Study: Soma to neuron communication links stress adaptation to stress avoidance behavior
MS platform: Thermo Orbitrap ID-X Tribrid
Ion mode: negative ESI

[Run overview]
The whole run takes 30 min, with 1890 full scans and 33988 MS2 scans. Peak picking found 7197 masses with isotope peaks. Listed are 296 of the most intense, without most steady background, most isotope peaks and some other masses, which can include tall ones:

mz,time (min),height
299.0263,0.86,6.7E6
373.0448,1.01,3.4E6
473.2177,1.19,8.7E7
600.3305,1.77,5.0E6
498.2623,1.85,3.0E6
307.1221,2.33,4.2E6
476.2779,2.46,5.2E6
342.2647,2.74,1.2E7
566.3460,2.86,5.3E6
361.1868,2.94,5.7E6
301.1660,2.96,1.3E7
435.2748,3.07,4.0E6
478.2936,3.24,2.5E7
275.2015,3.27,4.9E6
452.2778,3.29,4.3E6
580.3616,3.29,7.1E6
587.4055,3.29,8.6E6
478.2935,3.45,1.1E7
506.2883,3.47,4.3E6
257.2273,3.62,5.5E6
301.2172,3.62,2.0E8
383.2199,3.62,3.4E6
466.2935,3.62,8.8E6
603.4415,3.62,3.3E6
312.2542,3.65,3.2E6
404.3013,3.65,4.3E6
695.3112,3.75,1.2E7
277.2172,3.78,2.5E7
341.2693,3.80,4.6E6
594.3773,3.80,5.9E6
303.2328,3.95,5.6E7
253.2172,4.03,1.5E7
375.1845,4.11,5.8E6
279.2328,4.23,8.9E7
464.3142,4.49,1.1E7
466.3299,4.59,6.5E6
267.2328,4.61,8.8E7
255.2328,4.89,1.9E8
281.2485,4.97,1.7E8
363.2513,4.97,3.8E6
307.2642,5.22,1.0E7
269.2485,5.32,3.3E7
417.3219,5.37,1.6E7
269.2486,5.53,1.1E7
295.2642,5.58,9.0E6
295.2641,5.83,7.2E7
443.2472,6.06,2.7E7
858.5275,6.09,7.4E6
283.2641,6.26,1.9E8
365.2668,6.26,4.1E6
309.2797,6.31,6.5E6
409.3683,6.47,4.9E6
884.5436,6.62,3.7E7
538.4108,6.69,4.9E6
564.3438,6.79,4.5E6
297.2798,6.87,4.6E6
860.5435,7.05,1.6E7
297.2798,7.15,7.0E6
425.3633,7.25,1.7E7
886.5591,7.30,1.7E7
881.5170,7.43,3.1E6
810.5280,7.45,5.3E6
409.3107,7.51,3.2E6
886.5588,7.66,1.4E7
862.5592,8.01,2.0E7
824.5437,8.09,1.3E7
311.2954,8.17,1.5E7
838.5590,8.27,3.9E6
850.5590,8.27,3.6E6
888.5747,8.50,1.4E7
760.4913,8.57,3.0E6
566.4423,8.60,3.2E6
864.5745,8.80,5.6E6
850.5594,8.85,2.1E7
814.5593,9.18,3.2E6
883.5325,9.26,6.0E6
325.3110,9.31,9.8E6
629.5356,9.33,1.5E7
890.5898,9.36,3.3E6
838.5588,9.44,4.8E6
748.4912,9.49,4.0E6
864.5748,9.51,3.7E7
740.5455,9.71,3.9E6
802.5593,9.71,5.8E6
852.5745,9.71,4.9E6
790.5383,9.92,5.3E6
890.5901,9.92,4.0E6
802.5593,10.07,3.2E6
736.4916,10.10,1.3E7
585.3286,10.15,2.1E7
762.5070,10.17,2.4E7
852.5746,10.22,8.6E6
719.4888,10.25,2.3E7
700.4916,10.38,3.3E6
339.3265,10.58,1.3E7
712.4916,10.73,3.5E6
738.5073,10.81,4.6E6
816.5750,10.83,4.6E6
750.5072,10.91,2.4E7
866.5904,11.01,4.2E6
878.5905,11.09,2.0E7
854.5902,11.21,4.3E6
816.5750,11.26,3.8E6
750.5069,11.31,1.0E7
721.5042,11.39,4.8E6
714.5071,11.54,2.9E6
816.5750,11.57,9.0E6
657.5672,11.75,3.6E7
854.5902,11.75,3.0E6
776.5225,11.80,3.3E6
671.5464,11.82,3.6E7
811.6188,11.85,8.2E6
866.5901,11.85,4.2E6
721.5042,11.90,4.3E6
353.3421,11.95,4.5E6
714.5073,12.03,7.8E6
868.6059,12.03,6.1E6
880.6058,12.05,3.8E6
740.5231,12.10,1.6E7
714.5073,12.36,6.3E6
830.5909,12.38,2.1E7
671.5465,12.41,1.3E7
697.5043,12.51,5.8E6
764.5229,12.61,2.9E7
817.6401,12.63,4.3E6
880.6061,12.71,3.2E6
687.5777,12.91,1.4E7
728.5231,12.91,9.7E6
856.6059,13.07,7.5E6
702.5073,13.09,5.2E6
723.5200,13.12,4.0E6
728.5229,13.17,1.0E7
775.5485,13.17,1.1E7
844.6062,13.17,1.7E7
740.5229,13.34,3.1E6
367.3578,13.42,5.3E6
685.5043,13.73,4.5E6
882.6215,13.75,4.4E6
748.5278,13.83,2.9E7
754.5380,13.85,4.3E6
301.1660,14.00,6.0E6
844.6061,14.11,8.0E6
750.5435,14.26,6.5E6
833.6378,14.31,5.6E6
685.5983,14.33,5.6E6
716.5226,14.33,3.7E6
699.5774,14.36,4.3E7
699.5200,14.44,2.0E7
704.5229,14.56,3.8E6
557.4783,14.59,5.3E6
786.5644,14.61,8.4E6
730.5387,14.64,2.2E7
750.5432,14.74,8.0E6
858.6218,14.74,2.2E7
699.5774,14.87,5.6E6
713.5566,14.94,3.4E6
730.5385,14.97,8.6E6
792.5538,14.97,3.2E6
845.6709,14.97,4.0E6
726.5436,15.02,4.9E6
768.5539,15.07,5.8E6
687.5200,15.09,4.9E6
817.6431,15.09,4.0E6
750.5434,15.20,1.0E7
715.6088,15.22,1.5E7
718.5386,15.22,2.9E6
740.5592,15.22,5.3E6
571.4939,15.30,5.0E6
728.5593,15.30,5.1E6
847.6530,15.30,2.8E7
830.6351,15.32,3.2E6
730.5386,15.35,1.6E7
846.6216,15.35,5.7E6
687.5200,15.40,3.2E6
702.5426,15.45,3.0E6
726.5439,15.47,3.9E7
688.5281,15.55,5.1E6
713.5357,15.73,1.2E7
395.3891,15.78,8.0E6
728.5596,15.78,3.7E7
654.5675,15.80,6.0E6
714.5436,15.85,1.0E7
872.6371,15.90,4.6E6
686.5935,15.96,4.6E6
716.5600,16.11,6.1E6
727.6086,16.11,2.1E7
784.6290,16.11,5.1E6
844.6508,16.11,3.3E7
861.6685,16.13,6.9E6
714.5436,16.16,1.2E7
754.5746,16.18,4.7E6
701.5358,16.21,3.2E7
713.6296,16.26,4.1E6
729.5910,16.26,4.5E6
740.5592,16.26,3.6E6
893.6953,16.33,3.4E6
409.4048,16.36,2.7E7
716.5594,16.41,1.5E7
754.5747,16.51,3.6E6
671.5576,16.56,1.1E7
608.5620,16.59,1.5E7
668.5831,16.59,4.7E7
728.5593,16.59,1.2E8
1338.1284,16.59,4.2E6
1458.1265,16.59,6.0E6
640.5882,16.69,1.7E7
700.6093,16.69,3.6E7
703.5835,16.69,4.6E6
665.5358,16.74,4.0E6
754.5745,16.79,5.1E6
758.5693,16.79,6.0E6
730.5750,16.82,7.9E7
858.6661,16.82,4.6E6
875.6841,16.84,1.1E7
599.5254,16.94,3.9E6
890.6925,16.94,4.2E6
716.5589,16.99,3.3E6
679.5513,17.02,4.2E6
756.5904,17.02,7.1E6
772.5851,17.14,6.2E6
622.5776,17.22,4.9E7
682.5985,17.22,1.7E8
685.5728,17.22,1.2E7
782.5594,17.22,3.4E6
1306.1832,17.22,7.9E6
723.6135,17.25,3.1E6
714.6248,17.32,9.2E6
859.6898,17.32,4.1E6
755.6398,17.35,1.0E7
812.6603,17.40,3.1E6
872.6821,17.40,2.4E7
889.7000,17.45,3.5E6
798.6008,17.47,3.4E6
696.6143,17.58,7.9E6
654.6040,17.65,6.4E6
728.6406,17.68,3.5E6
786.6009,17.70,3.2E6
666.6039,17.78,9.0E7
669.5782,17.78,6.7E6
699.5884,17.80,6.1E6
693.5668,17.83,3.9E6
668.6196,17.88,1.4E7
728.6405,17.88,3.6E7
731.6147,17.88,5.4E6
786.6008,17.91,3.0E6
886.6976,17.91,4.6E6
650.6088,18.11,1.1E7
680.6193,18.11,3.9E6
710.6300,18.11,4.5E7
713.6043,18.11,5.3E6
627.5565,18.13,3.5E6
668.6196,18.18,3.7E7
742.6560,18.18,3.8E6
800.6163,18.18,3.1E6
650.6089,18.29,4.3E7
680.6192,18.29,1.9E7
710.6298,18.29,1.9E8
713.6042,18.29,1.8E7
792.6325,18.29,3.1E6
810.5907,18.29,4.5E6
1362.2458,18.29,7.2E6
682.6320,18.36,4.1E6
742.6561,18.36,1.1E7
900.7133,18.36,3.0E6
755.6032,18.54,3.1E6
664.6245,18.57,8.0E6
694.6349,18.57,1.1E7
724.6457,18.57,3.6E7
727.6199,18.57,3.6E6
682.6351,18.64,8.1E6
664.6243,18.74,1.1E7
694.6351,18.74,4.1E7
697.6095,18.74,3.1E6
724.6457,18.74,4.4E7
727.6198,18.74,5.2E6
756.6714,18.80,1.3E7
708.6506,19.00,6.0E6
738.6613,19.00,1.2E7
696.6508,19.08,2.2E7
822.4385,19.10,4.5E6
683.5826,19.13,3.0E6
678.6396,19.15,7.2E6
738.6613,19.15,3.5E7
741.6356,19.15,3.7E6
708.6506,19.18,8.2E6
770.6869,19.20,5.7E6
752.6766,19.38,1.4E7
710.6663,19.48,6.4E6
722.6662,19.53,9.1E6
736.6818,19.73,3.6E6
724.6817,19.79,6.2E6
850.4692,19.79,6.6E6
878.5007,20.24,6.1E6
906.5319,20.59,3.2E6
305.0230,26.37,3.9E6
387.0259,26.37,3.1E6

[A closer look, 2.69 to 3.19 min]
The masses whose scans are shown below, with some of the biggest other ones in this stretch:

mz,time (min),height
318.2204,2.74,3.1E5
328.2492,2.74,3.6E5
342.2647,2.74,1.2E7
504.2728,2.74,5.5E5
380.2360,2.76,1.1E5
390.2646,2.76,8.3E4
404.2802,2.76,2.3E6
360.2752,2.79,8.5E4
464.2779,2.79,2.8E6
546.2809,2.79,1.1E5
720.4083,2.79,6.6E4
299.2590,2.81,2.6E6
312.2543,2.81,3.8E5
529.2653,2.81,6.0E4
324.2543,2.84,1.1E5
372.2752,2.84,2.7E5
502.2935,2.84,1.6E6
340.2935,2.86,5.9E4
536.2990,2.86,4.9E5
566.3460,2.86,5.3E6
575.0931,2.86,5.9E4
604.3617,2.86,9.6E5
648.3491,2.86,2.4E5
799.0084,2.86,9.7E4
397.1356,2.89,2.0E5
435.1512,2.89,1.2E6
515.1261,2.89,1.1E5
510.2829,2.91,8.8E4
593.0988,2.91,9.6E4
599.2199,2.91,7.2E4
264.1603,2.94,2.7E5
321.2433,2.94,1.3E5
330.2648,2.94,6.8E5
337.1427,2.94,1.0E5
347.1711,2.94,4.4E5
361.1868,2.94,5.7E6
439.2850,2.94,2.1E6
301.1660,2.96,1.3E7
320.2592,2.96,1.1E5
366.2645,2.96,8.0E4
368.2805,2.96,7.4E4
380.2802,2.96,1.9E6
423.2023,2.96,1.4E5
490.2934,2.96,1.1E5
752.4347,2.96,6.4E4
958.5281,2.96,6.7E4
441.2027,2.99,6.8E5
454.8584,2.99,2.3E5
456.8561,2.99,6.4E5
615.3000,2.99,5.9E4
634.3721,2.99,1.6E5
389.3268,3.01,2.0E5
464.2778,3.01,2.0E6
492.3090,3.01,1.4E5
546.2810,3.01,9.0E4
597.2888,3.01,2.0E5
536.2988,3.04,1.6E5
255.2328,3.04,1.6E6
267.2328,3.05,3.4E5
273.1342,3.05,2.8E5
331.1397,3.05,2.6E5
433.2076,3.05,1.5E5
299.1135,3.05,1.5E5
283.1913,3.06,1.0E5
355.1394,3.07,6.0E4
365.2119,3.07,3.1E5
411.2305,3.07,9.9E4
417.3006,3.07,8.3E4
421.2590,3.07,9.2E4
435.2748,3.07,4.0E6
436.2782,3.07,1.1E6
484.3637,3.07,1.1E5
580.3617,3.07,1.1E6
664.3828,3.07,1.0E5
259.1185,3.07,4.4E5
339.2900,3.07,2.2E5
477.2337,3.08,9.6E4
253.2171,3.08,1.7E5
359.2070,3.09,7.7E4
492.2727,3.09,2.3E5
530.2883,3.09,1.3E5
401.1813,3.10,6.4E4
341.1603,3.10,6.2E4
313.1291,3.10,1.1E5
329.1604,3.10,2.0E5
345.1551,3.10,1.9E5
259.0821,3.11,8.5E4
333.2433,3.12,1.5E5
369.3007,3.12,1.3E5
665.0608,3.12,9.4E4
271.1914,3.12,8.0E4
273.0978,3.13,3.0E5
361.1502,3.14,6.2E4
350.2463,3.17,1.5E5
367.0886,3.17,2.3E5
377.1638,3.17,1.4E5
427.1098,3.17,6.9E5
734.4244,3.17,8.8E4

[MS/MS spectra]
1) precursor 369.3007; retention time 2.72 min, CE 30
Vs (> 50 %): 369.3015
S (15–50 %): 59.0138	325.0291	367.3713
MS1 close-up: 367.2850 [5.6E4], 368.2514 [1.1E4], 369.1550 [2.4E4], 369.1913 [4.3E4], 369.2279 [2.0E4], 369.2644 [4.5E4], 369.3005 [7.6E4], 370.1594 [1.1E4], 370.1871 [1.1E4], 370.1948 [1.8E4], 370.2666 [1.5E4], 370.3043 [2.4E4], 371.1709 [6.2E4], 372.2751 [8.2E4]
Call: Composition C22H41O4-; not identified further. The spectrum may be mixed.

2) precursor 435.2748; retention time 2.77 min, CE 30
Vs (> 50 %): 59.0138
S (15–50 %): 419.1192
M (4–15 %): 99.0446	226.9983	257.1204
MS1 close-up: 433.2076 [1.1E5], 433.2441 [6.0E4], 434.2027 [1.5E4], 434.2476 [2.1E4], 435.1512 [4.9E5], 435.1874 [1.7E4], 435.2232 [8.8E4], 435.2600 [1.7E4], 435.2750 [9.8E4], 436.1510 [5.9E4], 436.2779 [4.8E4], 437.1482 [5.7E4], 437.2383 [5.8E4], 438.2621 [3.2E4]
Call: Composition C25H39O6-; not identified further.
Peak assignments: 99.0446 C5H7O2-; 59.0138 C2H3O2-

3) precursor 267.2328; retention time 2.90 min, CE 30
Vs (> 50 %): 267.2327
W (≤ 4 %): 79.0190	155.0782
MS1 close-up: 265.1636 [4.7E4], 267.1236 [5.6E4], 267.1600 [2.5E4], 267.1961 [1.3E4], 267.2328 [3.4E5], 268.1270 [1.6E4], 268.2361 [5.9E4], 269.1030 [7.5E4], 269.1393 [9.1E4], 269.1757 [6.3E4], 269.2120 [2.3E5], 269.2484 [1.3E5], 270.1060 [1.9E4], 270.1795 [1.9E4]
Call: Best ion formula, uncertain: C17H31O2-. A better scan would help confirm this.
Peak assignments: 267.2327 C17H31O2- precursor; 79.0190 C5H3O-

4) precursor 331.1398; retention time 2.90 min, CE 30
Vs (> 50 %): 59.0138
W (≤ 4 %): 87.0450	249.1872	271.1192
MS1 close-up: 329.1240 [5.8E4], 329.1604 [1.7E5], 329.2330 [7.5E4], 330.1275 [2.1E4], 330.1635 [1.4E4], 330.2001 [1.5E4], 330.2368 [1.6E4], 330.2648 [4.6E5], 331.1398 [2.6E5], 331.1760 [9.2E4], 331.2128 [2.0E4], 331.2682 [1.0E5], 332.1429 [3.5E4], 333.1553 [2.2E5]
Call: Composition C15H23O8-; not identified further.
Peak assignments: 59.0138 C2H3O2-

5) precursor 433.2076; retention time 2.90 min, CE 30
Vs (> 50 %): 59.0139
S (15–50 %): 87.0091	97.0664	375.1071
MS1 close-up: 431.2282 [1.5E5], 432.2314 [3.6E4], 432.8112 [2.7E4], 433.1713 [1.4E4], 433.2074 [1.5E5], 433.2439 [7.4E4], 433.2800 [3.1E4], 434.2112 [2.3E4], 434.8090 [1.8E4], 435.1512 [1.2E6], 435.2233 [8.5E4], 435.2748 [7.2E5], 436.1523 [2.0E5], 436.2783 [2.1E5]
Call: Composition C20H33O10-; not identified further.
Peak assignments: 97.0664 C6H9O-; 87.0091 C3H3O3-; 59.0139 C2H3O2-

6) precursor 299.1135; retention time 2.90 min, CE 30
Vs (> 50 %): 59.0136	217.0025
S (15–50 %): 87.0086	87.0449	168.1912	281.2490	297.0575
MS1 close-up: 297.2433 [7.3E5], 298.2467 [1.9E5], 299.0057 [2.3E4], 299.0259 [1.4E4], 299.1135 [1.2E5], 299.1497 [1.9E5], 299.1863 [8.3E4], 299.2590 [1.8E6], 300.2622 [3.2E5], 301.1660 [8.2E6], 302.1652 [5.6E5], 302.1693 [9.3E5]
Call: Best ion formula, uncertain: C14H19O7-. A better scan would help confirm this. The spectrum may be mixed.

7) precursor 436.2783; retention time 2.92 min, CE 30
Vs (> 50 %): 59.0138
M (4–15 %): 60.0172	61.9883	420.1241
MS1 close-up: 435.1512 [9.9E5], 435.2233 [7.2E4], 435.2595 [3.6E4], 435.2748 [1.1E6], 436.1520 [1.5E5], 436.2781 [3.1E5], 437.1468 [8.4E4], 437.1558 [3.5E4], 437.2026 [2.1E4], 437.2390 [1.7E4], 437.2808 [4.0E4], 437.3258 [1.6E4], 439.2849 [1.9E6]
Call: Composition C25H39O6-; not identified further. What was isolated is the M+1 isotope of that ion.

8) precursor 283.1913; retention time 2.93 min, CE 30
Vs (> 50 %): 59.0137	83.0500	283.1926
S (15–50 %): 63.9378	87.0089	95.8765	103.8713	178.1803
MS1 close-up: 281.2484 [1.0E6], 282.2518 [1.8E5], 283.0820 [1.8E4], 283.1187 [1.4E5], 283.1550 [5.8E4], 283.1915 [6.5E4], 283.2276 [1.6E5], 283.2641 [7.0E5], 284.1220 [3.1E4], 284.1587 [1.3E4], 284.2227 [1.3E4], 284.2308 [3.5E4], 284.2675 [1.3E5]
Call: Composition C16H27O4-; not identified further.
Peak assignments: 283.1926 C16H27O4- precursor; 87.0089 C3H3O3- loss of C13H24O; 83.0500 C5H7O-; 59.0137 C2H3O2-

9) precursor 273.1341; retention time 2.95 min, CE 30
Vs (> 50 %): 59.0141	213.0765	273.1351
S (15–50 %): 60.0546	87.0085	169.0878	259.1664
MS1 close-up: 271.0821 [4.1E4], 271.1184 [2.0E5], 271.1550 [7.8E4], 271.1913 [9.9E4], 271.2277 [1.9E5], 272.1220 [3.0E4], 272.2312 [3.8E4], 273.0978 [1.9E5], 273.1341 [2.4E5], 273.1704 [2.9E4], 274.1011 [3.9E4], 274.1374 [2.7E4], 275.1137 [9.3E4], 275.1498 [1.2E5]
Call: Composition C13H21O6-; not identified further.
Peak assignments: 273.1351 C13H21O6- precursor; 213.0765 C10H13O5- loss of C3H8O; 169.0878 C9H13O3- loss of C4H8O3; 87.0085 C3H3O3- loss of C10H18O3; 59.0141 C2H3O2-

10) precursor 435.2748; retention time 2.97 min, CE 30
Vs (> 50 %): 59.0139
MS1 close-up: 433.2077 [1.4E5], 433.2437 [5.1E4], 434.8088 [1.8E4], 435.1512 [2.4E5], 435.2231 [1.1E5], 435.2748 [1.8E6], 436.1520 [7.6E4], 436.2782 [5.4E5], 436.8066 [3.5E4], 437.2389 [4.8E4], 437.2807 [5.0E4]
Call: Composition C25H39O6-; not identified further.
Peak assignments: 59.0139 C2H3O2-

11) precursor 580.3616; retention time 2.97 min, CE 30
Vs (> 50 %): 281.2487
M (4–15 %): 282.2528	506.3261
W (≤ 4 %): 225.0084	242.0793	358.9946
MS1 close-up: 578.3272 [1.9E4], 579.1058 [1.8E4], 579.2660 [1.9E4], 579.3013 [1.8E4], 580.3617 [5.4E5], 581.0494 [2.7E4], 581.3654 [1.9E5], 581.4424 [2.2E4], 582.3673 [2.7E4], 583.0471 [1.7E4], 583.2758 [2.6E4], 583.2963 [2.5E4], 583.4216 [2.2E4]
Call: Probably LPC 18:1, C26H52NO7P, as [M+CH3COO]-.
Peak assignments: 506.3261 C25H49NO7P- loss of C3H6O2; 281.2487 C18H33O2-

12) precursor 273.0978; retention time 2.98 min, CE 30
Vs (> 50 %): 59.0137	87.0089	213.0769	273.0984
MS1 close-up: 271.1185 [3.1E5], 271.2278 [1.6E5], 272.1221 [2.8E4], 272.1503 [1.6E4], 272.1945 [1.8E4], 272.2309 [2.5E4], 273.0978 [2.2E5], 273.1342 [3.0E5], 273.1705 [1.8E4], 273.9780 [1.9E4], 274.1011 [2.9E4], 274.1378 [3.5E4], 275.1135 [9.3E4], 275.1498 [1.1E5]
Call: Composition C12H17O7-; not identified further.
Peak assignments: 273.0984 C12H17O7- precursor; 213.0769 C10H13O5- loss of C2H4O2; 87.0089 C3H3O3- loss of C9H14O4; 59.0137 C2H3O2-

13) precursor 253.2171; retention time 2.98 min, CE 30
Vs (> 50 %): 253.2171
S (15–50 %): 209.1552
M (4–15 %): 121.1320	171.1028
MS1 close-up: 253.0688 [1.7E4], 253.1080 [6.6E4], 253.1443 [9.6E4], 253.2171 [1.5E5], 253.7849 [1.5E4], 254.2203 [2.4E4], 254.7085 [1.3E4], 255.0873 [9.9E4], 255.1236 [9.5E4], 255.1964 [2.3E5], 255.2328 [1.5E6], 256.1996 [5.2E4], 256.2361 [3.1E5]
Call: Ion C16H29O2-, likely [M-H]- of C16H30O2; structure open. The spectrum may be mixed.
Peak assignments: 253.2171 C16H29O2- precursor; 209.1552 C13H21O2- loss of C3H8

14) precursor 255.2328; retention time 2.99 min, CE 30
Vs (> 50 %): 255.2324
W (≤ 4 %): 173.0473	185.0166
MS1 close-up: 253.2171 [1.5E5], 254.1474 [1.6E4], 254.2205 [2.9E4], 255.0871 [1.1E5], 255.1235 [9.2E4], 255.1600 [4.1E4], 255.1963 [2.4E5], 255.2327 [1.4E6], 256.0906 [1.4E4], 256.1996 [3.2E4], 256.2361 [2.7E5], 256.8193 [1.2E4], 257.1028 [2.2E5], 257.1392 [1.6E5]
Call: Composition C16H31O2-; not identified further. A better scan would help confirm this.

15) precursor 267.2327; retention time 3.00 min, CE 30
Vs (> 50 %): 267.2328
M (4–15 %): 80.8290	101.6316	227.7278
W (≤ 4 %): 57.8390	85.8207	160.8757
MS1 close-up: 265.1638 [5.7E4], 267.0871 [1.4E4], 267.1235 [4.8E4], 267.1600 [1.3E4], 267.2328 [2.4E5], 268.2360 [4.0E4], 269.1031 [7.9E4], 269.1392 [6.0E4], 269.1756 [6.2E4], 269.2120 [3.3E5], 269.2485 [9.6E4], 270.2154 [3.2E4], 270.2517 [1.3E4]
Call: Best ion formula, uncertain: C17H31O2-. A better scan would help confirm this.

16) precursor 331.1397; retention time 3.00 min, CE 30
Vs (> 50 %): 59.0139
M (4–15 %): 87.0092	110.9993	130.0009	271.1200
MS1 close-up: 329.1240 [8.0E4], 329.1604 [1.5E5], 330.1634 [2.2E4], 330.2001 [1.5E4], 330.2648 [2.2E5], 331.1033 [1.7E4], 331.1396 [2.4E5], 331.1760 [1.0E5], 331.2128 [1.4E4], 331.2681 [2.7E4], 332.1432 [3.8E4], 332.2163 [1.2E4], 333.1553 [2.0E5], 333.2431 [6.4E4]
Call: Composition C15H23O8-; not identified further.
Peak assignments: 87.0092 C3H3O3-; 59.0139 C2H3O2-

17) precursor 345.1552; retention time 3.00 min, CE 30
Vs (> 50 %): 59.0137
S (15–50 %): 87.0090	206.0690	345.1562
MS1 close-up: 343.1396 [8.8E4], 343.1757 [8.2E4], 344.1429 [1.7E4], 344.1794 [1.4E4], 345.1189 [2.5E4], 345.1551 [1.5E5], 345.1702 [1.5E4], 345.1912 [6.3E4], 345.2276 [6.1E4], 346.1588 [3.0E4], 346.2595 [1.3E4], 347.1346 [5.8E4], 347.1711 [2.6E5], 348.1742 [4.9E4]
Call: Best ion formula, uncertain: C16H25O8-. The spectrum may be mixed.
Peak assignments: 345.1562 C16H25O8- precursor; 87.0090 C3H3O3-; 59.0137 C2H3O2-

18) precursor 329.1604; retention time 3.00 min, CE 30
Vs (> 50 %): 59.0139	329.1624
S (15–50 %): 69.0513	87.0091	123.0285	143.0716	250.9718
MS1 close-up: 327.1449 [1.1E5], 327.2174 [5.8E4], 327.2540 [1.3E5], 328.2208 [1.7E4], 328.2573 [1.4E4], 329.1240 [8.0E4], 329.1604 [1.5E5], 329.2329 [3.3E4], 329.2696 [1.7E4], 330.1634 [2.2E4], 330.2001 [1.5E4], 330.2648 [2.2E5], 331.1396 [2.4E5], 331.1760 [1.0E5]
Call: Best ion formula, uncertain: C16H25O7-. A better scan would help confirm this.
Peak assignments: 329.1624 C16H25O7- precursor; 143.0716 C7H11O3- loss of C9H14O4; 87.0091 C3H3O3-; 59.0139 C2H3O2-

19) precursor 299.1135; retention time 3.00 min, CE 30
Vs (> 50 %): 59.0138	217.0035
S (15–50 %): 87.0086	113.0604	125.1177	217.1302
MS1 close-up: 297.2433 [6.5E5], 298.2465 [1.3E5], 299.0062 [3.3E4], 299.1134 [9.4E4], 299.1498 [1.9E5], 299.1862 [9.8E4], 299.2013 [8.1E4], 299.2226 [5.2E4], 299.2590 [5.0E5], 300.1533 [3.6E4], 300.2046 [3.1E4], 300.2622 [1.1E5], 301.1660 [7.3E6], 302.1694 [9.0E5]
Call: Best ion formula, uncertain: C14H19O7-. A better scan would help confirm this. The spectrum may be mixed.

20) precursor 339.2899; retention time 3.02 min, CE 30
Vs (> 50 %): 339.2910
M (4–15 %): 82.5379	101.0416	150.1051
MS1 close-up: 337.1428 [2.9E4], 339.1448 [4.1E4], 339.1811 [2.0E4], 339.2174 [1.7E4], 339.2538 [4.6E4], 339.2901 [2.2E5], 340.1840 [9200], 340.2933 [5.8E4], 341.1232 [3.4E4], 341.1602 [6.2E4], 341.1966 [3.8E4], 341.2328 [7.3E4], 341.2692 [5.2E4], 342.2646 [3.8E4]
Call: Composition C21H39O3-; not identified further. A better scan would help confirm this.

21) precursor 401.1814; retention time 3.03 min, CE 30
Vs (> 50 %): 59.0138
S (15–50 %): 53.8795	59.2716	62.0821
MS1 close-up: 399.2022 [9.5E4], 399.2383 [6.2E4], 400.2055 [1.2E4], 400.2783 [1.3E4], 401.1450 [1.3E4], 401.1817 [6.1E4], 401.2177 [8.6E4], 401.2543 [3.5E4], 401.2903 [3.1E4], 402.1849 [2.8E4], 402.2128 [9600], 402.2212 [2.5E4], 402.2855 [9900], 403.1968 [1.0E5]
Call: Composition C19H29O9-; not identified further. A better scan would help confirm this. The spectrum may be mixed.
Peak assignments: 59.0138 C2H3O2-

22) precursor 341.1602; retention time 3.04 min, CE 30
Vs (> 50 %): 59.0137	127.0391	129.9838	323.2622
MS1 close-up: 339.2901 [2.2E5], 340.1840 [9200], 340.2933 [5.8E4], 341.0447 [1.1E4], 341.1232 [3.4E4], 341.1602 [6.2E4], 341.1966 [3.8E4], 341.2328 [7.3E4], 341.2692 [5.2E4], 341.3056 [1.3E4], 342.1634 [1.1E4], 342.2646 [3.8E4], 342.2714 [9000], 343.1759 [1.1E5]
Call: Composition C17H25O7-; not identified further.
Peak assignments: 127.0391 C6H7O3-; 59.0137 C2H3O2-

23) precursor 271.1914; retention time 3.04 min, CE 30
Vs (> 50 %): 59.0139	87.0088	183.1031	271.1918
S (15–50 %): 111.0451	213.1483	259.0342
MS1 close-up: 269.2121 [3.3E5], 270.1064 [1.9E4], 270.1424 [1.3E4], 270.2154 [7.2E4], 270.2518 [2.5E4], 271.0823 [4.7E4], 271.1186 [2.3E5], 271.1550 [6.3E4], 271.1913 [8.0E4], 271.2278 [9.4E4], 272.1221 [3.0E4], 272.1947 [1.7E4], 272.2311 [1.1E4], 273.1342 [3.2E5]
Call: Composition C15H27O4-; not identified further.
Peak assignments: 271.1918 C15H27O4- precursor; 183.1031 C10H15O3- loss of C5H12O; 111.0451 C6H7O2- loss of C9H20O2; 87.0088 C3H3O3- loss of C12H24O; 59.0139 C2H3O2-

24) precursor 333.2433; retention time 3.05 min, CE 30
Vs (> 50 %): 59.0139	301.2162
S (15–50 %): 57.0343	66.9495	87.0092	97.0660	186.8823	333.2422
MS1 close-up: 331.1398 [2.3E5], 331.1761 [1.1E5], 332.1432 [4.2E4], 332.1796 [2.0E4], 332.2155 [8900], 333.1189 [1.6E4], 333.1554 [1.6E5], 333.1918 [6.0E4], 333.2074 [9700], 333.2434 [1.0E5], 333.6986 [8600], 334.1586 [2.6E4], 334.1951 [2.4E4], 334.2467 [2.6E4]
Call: Composition C21H33O3-; not identified further.
Peak assignments: 333.2422 C21H33O3- precursor; 97.0660 C6H9O-; 87.0092 C3H3O3-; 59.0139 C2H3O2-; 57.0343 C3H5O-

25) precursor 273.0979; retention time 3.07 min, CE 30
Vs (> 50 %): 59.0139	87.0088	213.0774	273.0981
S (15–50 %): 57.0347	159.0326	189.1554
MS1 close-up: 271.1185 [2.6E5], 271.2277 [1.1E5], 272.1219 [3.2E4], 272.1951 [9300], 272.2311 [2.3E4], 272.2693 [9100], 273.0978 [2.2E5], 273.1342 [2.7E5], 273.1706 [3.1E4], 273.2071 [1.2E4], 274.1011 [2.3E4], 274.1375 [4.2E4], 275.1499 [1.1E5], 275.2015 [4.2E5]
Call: Composition C12H17O7-; not identified further.
Peak assignments: 273.0981 C12H17O7- precursor; 213.0774 C10H13O5- loss of C2H4O2; 87.0088 C3H3O3- loss of C9H14O4; 59.0139 C2H3O2-; 57.0347 C3H5O-

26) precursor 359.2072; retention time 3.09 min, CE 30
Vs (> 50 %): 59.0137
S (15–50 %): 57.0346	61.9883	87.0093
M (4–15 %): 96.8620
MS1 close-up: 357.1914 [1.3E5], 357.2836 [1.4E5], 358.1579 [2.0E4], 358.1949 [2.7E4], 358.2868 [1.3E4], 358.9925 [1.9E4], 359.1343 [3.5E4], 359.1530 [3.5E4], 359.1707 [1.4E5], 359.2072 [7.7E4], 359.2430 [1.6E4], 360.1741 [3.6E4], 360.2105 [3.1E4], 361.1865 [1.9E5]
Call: Best ion formula, uncertain: C18H31O7-. The spectrum may be mixed.
Peak assignments: 87.0093 C3H3O3-; 59.0137 C2H3O2-; 57.0346 C3H5O-

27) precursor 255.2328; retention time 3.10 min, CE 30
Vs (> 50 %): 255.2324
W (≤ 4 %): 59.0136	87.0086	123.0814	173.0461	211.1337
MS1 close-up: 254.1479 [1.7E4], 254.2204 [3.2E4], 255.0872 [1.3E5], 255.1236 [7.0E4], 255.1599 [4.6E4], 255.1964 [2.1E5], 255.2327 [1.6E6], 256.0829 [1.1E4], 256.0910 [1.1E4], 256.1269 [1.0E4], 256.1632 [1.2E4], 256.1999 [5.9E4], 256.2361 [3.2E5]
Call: Composition C16H31O2-; not identified further. A better scan would help confirm this.

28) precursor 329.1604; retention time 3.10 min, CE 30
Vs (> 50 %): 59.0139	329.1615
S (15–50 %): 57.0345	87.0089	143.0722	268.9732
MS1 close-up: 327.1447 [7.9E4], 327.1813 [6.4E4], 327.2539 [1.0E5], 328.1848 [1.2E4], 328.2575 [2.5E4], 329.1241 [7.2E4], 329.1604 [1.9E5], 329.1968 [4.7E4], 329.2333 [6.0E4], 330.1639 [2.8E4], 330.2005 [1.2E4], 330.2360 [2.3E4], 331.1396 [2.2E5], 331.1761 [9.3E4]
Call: Composition C16H25O7-; not identified further.
Peak assignments: 329.1615 C16H25O7- precursor; 143.0722 C7H11O3- loss of C9H14O4; 87.0089 C3H3O3-; 59.0139 C2H3O2-; 57.0345 C3H5O-

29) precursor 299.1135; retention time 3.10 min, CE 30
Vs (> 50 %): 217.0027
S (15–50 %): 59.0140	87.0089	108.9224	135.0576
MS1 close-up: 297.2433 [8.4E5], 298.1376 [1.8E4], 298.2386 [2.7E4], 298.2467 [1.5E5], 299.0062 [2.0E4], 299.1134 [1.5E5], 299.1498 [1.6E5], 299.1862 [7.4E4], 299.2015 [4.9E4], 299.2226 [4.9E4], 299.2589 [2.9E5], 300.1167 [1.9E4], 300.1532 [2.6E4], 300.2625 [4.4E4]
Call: Composition C14H19O7-; not identified further. A better scan would help confirm this. The spectrum may be mixed.

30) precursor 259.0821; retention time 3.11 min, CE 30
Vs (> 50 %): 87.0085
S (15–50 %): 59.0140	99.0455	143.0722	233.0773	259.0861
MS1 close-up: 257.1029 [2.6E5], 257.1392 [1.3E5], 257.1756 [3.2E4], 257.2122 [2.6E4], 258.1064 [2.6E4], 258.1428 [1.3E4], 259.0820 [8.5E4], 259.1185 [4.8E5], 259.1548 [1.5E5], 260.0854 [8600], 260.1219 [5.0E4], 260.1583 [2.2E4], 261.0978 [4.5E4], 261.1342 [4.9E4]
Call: Composition C11H15O7-; not identified further.
Peak assignments: 143.0722 C7H11O3- loss of C4H4O4; 99.0455 C5H7O2- loss of C6H8O5; 87.0085 C3H3O3- loss of C8H12O4; 59.0140 C2H3O2-

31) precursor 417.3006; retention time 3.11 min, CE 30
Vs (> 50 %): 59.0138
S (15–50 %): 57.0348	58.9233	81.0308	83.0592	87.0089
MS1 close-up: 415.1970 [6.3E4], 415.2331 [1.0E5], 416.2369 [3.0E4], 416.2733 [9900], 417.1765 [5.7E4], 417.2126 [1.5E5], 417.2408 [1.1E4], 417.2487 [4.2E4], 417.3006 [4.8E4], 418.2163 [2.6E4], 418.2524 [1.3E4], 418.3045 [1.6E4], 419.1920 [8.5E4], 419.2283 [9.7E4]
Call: [M-H]- of C26H42O4; best candidate, uncertain: Maxacalcitol, C=C1C(=CC=C2CCCC3(C)C2CCC3C(C)OCCC(C)(C)O)CC(O)CC1O. The spectrum may be mixed.
Peak assignments: 87.0089 C3H3O3-; 59.0138 C2H3O2-; 57.0348 C3H5O-
Ranked candidates for C26H42O4 [M-H]-: Maxacalcitol, C=C1C(=CC=C2CCCC3(C)C2CCC3C(C)OCCC(C)(C)O)CC(O)CC1O (56%); none of these (44%)

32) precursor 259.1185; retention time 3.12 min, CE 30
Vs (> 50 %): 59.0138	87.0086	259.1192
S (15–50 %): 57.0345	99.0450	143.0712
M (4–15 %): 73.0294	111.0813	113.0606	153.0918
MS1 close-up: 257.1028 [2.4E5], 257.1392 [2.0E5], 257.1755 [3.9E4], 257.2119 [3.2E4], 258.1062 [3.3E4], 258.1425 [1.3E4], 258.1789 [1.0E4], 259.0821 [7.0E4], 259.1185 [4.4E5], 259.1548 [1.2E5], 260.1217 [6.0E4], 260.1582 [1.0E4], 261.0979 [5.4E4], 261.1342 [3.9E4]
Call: Composition C12H19O6-; not identified further.
Peak assignments: 259.1192 C12H19O6- precursor; 153.0918 C9H13O2- loss of C3H6O4; 143.0712 C7H11O3- loss of C5H8O3; 113.0606 C6H9O2- loss of C6H10O4; 111.0813 C7H11O- loss of C5H8O5; 99.0450 C5H7O2- loss of C7H12O4; 87.0086 C3H3O3- loss of C9H16O3; 73.0294 C3H5O2- loss of C9H14O4; 59.0138 C2H3O2-; 57.0345 C3H5O-

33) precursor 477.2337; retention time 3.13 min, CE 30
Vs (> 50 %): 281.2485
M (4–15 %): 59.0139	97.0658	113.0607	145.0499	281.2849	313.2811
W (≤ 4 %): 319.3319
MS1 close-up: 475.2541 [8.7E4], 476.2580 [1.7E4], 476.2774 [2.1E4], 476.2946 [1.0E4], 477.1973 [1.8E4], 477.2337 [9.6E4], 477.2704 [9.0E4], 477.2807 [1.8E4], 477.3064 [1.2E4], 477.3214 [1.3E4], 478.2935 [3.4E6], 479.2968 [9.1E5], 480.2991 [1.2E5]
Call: Best ion formula, uncertain: C22H37O11-. A better scan would help confirm this. The spectrum may be mixed.
Peak assignments: 281.2485 C18H33O2- loss of C4H4O9; 145.0499 C6H9O4-; 113.0607 C6H9O2-; 97.0658 C6H9O-; 59.0139 C2H3O2-

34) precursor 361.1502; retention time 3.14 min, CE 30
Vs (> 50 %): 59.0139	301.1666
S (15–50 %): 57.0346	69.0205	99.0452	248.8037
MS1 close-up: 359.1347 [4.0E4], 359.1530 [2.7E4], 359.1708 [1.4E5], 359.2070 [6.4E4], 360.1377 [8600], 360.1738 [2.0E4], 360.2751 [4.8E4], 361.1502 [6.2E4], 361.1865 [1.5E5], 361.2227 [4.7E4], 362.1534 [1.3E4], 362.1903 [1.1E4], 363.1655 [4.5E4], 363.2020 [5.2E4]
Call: Best ion formula, uncertain: C16H25O9-. A better scan would help confirm this. The spectrum may be mixed.
Peak assignments: 99.0452 C5H7O2-; 59.0139 C2H3O2-; 57.0346 C3H5O-

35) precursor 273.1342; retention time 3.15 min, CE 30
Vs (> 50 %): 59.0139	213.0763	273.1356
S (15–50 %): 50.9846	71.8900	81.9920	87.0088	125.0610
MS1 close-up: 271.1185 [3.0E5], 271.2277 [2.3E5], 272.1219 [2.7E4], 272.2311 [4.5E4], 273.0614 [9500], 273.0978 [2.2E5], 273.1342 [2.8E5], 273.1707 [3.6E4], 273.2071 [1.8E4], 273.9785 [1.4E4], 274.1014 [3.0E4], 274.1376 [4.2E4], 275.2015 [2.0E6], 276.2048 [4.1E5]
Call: Composition C13H21O6-; not identified further.
Peak assignments: 273.1356 C13H21O6- precursor; 213.0763 C10H13O5- loss of C3H8O; 125.0610 C7H9O2- loss of C6H12O4; 87.0088 C3H3O3- loss of C10H18O3; 59.0139 C2H3O2-

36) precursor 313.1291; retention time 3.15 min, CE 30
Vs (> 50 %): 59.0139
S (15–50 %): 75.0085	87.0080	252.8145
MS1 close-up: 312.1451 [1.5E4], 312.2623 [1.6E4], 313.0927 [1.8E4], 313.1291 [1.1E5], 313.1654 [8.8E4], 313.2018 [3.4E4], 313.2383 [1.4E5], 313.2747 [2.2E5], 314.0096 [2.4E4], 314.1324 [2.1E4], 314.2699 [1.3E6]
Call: Best ion formula, uncertain: C15H21O7-. A better scan would help confirm this. The spectrum may be mixed.
Peak assignments: 87.0080 C3H3O3-; 75.0085 C2H3O3-; 59.0139 C2H3O2-

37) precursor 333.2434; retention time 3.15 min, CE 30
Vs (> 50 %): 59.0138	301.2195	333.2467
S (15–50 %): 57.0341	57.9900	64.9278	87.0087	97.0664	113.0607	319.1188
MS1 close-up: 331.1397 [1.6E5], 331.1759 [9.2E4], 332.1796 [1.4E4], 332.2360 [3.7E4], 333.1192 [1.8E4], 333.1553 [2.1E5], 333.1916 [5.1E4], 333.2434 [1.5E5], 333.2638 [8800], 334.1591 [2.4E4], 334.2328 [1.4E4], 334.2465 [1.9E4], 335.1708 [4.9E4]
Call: Formula: undetermined. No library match. The spectrum may be mixed.

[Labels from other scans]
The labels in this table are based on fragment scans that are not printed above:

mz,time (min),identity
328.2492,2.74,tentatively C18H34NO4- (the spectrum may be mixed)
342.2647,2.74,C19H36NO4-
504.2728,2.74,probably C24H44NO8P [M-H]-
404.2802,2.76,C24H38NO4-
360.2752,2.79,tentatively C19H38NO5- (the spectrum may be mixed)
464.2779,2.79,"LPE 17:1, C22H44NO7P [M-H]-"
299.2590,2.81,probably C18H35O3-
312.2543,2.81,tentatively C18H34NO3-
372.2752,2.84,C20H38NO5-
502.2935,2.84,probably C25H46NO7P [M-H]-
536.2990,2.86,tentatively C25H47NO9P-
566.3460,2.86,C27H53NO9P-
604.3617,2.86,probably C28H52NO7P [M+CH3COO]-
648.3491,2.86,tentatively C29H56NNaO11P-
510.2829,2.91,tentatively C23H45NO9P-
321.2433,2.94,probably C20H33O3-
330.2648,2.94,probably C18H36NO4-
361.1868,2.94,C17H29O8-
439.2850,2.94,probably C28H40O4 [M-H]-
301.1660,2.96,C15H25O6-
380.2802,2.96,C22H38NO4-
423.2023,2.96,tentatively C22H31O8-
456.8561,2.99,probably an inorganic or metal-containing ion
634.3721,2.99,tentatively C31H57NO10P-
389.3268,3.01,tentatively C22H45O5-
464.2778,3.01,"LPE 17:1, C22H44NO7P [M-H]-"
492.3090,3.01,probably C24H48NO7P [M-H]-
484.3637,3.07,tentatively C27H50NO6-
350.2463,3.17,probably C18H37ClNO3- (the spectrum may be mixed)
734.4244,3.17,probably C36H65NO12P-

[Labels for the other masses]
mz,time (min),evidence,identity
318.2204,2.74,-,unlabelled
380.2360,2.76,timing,probably [M+Cl]- of the molecule that gives 404.2802 (C22H35NO2)
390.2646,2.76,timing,probably [M+HCOO]- of the molecule that gives 404.2802 (C22H35NO2)
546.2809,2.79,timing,probably [M-H+CH3COONa]- of the molecule that gives 464.2779 (LPE 17:1)
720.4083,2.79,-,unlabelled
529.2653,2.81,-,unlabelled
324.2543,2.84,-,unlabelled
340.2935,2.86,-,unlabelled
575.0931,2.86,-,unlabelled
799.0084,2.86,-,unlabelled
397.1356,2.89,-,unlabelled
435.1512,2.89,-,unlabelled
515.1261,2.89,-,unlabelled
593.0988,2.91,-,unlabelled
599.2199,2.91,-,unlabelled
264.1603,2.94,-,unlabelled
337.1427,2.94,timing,probably [M+Cl]- of the molecule that gives 301.1660 (C15H26O6)
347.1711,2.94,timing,probably [M+HCOO]- of the molecule that gives 301.1660 (C15H26O6)
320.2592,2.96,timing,probably [M-H]- of the molecule that gives 380.2802 (C20H35NO2)
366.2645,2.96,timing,probably [M+HCOO]- of the molecule that gives 380.2802 (C20H35NO2)
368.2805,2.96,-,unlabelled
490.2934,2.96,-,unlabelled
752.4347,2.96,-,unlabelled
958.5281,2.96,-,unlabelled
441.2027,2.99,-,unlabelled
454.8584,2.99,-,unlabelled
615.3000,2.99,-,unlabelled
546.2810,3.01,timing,probably [M-H+CH3COONa]- of the molecule that gives 464.2778 (LPE 17:1)
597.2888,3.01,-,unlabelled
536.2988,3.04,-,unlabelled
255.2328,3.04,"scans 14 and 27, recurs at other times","probably C16H31O2- (perhaps background, or a peak's tail)"
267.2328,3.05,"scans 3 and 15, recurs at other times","tentatively C17H31O2- (perhaps background, or a peak's tail)"
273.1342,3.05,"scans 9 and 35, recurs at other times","C13H21O6- (perhaps background, or a peak's tail)"
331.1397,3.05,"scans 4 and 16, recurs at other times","C15H23O8- (perhaps background, or a peak's tail)"
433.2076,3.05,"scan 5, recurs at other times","C20H33O10- (perhaps background, or a peak's tail)"
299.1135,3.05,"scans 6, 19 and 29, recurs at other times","tentatively C14H19O7- (the spectrum may be mixed) (perhaps background, or a peak's tail)"
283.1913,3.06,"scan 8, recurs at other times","C16H27O4- (perhaps background, or a peak's tail)"
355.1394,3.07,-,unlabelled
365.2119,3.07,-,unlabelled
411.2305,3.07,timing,probably [M+Cl]- of the molecule that gives 435.2748 (C23H36O4)
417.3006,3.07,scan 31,"tentatively Maxacalcitol, C26H42O4 [M-H]- (the spectrum may be mixed)"
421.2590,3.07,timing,probably [M+HCOO]- of the molecule that gives 435.2748 (C23H36O4)
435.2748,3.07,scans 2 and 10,"C25H39O6-, which with 421.2590 and 411.2305 fits [M+CH3COO]- of C23H36O4"
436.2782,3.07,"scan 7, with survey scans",probably an isotope peak of 435.2748
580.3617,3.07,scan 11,"likely LPC 18:1, C26H52NO7P [M+CH3COO]-"
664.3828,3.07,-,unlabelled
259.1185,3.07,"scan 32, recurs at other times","C12H19O6- (perhaps background, or a peak's tail)"
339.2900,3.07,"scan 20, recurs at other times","probably C21H39O3- (perhaps background, or a peak's tail)"
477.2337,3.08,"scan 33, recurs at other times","tentatively C22H37O11- (the spectrum may be mixed) (perhaps background, or a peak's tail)"
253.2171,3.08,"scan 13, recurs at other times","probably C16H30O2 [M-H]- (the spectrum may be mixed) (perhaps background, or a peak's tail)"
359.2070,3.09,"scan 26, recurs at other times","tentatively C18H31O7- (the spectrum may be mixed) (perhaps background, or a peak's tail)"
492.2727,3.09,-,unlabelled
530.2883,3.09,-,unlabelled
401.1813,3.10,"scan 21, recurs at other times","probably C19H29O9- (the spectrum may be mixed) (perhaps background, or a peak's tail)"
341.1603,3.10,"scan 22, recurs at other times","C17H25O7- (perhaps background, or a peak's tail)"
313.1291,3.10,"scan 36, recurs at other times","tentatively C15H21O7- (the spectrum may be mixed) (perhaps background, or a peak's tail)"
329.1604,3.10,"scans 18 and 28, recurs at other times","tentatively C16H25O7- (perhaps background, or a peak's tail)"
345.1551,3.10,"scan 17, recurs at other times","tentatively C16H25O8- (the spectrum may be mixed) (perhaps background, or a peak's tail)"
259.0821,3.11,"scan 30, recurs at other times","C11H15O7- (perhaps background, or a peak's tail)"
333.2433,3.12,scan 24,C21H33O3-
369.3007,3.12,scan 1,probably C22H41O4- (the spectrum may be mixed)
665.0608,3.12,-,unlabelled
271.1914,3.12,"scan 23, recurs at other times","C15H27O4- (perhaps background, or a peak's tail)"
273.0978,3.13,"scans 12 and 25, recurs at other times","C12H17O7- (perhaps background, or a peak's tail)"
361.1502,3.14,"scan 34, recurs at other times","tentatively C16H25O9- (the spectrum may be mixed) (perhaps background, or a peak's tail)"
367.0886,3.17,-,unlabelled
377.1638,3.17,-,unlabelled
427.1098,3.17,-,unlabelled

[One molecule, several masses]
- At 2.76 min, 3 masses probably come from one molecule, C22H35NO2: 404.2802 [M+CH3COO]-, 390.2646 [M+HCOO]- and 380.2360 [M+Cl]-.
- At 2.79 min, 2 masses probably come from one molecule, LPE 17:1 (C22H44NO7P): 464.2779 [M-H]- and 546.2809 [M-H+CH3COONa]-.
- At 2.96 min, 3 masses probably come from one molecule, C15H26O6: 301.1660 [M-H]-, 347.1711 [M+HCOO]- and 337.1427 [M+Cl]-.
- At 2.96 min, 3 masses probably come from one molecule, C20H35NO2: 380.2802 [M+CH3COO]-, 320.2592 [M-H]- and 366.2645 [M+HCOO]-.
- At 3.01 min, 2 masses probably come from one molecule, LPE 17:1 (C22H44NO7P): 464.2778 [M-H]- and 546.2810 [M-H+CH3COONa]-.
- At 3.07 min, 3 masses probably come from one molecule, C23H36O4: 435.2748 [M+CH3COO]-, 421.2590 [M+HCOO]- and 411.2305 [M+Cl]-.